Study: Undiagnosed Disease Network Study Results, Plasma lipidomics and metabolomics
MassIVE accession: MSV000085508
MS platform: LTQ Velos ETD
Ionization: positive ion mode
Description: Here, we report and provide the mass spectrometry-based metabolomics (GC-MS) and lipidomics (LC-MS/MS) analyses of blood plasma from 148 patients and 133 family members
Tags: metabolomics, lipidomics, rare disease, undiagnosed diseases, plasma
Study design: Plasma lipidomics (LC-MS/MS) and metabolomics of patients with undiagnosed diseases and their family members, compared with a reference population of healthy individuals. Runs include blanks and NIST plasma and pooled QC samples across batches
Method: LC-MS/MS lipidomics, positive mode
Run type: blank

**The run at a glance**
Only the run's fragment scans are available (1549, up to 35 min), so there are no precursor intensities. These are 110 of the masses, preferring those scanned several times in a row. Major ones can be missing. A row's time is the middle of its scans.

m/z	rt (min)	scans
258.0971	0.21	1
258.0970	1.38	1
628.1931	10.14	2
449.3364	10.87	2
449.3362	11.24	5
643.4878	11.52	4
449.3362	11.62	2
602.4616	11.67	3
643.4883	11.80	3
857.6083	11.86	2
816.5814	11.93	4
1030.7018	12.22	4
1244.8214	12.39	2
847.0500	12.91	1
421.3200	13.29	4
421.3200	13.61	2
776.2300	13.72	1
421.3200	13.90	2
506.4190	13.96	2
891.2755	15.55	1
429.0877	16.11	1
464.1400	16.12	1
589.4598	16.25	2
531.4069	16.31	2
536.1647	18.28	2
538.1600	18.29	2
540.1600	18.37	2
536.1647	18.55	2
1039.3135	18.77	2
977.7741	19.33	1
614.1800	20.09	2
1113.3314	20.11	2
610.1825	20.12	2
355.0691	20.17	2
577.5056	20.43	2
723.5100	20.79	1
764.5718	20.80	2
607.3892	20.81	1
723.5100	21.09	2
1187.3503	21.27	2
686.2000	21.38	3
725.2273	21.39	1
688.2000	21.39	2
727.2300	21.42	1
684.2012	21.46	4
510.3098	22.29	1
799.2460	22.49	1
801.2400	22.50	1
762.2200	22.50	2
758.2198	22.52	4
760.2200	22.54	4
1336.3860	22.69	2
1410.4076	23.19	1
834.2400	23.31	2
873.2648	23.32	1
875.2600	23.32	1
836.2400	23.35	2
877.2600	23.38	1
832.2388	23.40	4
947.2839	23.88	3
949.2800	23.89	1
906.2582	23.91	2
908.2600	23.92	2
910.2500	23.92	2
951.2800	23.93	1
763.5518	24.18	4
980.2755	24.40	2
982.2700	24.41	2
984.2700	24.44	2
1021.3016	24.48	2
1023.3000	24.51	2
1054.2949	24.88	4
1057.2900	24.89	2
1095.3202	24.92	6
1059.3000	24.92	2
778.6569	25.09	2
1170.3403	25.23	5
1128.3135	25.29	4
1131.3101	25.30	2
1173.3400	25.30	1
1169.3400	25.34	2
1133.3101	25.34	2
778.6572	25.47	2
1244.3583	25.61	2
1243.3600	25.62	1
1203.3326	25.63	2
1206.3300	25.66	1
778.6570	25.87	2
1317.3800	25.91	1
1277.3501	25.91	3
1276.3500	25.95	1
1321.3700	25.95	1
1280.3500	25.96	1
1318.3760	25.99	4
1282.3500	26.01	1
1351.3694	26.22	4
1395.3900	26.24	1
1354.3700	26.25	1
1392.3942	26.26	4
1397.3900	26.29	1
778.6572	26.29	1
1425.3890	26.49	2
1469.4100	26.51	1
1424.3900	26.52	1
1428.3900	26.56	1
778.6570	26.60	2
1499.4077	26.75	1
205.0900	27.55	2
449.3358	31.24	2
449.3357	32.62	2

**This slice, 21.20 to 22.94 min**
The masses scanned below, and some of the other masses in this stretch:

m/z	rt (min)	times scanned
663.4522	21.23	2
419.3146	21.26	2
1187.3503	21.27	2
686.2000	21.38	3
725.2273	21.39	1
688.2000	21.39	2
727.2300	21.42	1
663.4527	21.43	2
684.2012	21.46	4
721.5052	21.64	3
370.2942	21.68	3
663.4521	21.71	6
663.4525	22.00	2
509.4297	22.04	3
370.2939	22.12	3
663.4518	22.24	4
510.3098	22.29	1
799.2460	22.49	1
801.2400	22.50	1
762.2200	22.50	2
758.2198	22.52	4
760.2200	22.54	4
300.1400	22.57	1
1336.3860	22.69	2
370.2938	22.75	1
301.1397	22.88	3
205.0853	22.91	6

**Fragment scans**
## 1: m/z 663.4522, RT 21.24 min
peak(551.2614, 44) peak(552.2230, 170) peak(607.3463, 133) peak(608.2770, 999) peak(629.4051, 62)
Composition C42H64O4P+; not identified further. This scan alone may not settle the call. Some main peaks are unassigned, so the spectrum may be mixed.

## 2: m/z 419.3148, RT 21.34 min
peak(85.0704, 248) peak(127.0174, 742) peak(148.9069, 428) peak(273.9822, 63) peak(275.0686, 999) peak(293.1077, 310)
Ion formula probably C26H43O4+. Some main peaks are unassigned, so the spectrum may be mixed.

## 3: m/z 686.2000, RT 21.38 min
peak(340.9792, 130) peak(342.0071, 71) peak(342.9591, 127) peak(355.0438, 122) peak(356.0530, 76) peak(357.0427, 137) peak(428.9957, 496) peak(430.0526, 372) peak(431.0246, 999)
Likely siloxane background ion. This scan alone may not settle the call.

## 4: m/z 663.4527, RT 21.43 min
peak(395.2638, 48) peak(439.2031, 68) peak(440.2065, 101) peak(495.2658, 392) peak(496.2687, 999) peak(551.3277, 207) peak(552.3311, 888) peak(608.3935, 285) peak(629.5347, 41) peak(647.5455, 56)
Likely Tris(2,4-di-tert-butylphenyl)phosphate, CC(C)(C)c1ccc(OP(=O)(Oc2ccc(C(C)(C)C)cc2C(C)(C)C)Oc2ccc(C(C)(C)C)cc2C(C)(C)C)c(C(C)(C)C)c1 (C42H63O4P, [M+H]+).

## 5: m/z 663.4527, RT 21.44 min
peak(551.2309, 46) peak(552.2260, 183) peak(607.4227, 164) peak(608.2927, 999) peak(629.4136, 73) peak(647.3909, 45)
Composition C42H64O4P+; not identified further. This scan alone may not settle the call. Some main peaks are unassigned, so the spectrum may be mixed.

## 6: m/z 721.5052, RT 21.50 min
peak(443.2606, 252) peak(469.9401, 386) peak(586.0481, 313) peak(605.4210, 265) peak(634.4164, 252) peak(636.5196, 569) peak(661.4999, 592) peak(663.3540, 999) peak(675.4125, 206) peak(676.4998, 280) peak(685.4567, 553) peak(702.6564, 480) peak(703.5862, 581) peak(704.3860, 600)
Ion formula probably C38H73O12+. This scan alone may not settle the call.

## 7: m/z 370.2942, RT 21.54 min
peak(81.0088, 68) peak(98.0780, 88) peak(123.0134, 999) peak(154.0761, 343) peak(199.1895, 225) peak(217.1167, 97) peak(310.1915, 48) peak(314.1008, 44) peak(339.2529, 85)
Ion formula probably C21H40NO4+. This scan alone may not settle the call. Some main peaks are unassigned, so the spectrum may be mixed.

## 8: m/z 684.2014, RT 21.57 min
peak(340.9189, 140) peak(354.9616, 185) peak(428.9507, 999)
Likely siloxane background ion. This scan alone may not settle the call.

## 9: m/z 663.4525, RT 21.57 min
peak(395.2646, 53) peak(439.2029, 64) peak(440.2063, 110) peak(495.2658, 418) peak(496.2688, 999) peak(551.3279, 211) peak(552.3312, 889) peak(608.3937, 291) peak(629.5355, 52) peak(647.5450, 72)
Likely Tris(2,4-di-tert-butylphenyl)phosphate, CC(C)(C)c1ccc(OP(=O)(Oc2ccc(C(C)(C)C)cc2C(C)(C)C)Oc2ccc(C(C)(C)C)cc2C(C)(C)C)c(C(C)(C)C)c1 (C42H63O4P, [M+H]+).

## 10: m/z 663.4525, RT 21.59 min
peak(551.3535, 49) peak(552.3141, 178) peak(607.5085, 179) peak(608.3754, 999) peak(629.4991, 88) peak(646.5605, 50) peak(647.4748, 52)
Composition C42H64O4P+; not identified further. This scan alone may not settle the call. Some main peaks are unassigned, so the spectrum may be mixed.

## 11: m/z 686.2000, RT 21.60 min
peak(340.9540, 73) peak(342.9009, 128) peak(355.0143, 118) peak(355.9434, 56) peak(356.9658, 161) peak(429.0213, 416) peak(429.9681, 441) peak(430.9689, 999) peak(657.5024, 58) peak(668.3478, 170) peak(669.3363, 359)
Likely siloxane background ion. This scan alone may not settle the call.

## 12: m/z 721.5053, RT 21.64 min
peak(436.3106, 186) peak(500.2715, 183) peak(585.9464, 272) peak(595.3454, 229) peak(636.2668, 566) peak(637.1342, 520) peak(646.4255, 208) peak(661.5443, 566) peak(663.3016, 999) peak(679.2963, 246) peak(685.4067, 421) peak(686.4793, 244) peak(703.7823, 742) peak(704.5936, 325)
Ion formula probably C38H73O12+. This scan alone may not settle the call.

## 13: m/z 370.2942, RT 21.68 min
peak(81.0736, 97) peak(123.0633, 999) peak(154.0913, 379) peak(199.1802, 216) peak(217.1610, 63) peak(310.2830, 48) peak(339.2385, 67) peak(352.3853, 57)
Ion formula probably C21H40NO4+. This scan alone may not settle the call. Some main peaks are unassigned, so the spectrum may be mixed.

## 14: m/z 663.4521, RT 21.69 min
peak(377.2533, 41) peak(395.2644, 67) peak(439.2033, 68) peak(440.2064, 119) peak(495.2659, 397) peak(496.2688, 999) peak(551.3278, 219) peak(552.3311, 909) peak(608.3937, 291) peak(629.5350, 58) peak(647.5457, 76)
Likely Tris(2,4-di-tert-butylphenyl)phosphate, CC(C)(C)c1ccc(OP(=O)(Oc2ccc(C(C)(C)C)cc2C(C)(C)C)Oc2ccc(C(C)(C)C)cc2C(C)(C)C)c(C(C)(C)C)c1 (C42H63O4P, [M+H]+).

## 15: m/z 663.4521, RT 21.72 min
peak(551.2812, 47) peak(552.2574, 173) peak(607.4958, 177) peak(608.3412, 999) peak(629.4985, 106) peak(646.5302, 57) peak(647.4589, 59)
Composition C42H64O4P+; not identified further. This scan alone may not settle the call. Some main peaks are unassigned, so the spectrum may be mixed.

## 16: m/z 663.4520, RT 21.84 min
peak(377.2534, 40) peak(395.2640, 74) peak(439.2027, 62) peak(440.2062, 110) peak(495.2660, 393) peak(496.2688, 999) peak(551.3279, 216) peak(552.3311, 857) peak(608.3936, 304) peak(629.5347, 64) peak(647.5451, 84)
Likely Tris(2,4-di-tert-butylphenyl)phosphate, CC(C)(C)c1ccc(OP(=O)(Oc2ccc(C(C)(C)C)cc2C(C)(C)C)Oc2ccc(C(C)(C)C)cc2C(C)(C)C)c(C(C)(C)C)c1 (C42H63O4P, [M+H]+).

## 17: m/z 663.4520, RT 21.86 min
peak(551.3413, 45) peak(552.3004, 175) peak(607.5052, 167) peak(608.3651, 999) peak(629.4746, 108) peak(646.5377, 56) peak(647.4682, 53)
Composition C42H64O4P+; not identified further. This scan alone may not settle the call. Some main peaks are unassigned, so the spectrum may be mixed.

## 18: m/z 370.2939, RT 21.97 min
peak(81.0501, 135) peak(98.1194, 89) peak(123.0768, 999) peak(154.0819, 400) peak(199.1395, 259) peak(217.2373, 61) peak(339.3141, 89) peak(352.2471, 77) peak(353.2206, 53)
Ion formula probably C21H40NO4+. This scan alone may not settle the call. Some main peaks are unassigned, so the spectrum may be mixed.

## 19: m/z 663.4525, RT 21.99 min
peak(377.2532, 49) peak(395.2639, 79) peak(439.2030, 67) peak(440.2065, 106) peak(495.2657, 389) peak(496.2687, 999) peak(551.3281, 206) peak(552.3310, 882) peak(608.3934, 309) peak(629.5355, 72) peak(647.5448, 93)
Likely Tris(2,4-di-tert-butylphenyl)phosphate, CC(C)(C)c1ccc(OP(=O)(Oc2ccc(C(C)(C)C)cc2C(C)(C)C)Oc2ccc(C(C)(C)C)cc2C(C)(C)C)c(C(C)(C)C)c1 (C42H63O4P, [M+H]+).

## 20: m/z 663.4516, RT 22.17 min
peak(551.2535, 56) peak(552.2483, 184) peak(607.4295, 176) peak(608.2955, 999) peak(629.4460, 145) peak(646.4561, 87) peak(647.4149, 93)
Composition C42H64O4P+; not identified further. This scan alone may not settle the call. Some main peaks are unassigned, so the spectrum may be mixed.

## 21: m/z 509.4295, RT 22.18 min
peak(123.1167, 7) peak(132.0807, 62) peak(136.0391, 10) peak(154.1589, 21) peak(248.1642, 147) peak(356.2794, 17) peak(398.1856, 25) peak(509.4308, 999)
Formula candidates: C30H57N2O4+ 0.56. If right, neutral C30H56N2O4, [M+H]+. Under C30H57N2O4+: assigned ions: 356.2794 C20H38NO4+, 248.1642 C15H22NO2+, 154.1589 C10H20N+, 136.0391 C7H6NO2+, 132.0807 C9H10N+, 123.1167 C9H15+.

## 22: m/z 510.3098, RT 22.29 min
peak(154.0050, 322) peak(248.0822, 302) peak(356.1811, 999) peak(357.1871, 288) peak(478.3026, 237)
Composition C33H40N3O2+; not identified further. This scan alone may not settle the call.

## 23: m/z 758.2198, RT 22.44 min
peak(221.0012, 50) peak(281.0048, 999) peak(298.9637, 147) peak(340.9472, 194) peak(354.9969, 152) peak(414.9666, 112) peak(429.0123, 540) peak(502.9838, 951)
Likely siloxane background ion. This scan alone may not settle the call.

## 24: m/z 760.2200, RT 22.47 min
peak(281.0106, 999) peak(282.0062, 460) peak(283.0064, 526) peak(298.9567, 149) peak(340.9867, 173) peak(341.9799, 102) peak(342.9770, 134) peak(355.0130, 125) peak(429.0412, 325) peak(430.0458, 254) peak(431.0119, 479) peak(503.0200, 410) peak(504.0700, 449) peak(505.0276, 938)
Likely siloxane background ion. This scan alone may not settle the call.

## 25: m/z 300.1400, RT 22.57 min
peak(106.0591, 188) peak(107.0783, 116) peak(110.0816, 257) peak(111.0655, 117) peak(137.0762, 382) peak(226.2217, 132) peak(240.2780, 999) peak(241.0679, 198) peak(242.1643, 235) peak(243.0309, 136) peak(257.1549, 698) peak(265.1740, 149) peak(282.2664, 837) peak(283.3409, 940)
Precursor loses C3H9N to 241.0679. By mass alone: 111.0655 C4H7N4+.

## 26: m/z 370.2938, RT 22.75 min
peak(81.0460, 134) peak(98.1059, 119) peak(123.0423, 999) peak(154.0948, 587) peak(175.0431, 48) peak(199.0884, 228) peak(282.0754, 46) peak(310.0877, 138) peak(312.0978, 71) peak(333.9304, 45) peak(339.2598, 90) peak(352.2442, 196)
Ion formula probably C21H40NO4+. Some main peaks are unassigned, so the spectrum may be mixed.

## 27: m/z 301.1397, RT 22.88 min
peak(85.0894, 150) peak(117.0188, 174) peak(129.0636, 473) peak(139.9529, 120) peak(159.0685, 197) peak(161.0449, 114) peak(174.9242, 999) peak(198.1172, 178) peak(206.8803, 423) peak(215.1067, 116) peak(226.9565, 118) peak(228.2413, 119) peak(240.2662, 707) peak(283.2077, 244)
Composition C16H22NaO4+; not identified further. Another ion of the same compound would help confirm this.

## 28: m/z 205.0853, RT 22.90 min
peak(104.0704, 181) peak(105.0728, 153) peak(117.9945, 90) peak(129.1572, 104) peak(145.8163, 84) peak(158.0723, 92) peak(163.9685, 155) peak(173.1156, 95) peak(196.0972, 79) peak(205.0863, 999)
Ion formula probably C12H13O3+. This scan alone may not settle the call.

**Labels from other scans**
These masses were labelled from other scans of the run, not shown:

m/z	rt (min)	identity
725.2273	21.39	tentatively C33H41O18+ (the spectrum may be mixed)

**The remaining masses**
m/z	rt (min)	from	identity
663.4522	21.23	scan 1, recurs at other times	probably C42H64O4P+ (the spectrum may be mixed) (perhaps background, or a peak's tail)
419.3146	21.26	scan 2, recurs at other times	tentatively C26H43O4+ (the spectrum may be mixed) (perhaps background, or a peak's tail)
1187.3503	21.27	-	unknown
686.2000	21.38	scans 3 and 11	probably a siloxane background ion
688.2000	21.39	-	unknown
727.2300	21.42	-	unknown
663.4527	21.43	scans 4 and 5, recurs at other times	likely Tris(2,4-di-tert-butylphenyl)phosphate, C42H63O4P [M+H]+, usually a lab contaminant (perhaps background, or a peak's tail)
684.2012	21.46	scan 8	probably a siloxane background ion
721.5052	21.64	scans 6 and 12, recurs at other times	tentatively C38H73O12+ (perhaps background, or a peak's tail)
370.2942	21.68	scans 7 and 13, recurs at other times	tentatively C21H40NO4+ (the spectrum may be mixed) (perhaps background, or a peak's tail)
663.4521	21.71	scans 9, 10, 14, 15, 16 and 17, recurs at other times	likely Tris(2,4-di-tert-butylphenyl)phosphate, C42H63O4P [M+H]+, usually a lab contaminant (perhaps background, or a peak's tail)
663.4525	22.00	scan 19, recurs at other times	likely Tris(2,4-di-tert-butylphenyl)phosphate, C42H63O4P [M+H]+, usually a lab contaminant (perhaps background, or a peak's tail)
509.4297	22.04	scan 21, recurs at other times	unknown (perhaps background, or a peak's tail)
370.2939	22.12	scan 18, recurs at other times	tentatively C21H40NO4+ (the spectrum may be mixed) (perhaps background, or a peak's tail)
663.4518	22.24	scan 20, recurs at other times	probably C42H64O4P+ (the spectrum may be mixed) (perhaps background, or a peak's tail)
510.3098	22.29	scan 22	probably C33H40N3O2+
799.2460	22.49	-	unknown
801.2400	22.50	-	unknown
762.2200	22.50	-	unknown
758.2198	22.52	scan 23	probably a siloxane background ion
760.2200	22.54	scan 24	probably a siloxane background ion
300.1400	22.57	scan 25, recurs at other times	unknown (perhaps background, or a peak's tail)
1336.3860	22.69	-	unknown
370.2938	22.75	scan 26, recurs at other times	tentatively C21H40NO4+ (the spectrum may be mixed) (perhaps background, or a peak's tail)
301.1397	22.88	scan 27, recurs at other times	probably C16H22NaO4+ (perhaps background, or a peak's tail)
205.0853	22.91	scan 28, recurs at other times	tentatively C12H13O3+ (perhaps background, or a peak's tail)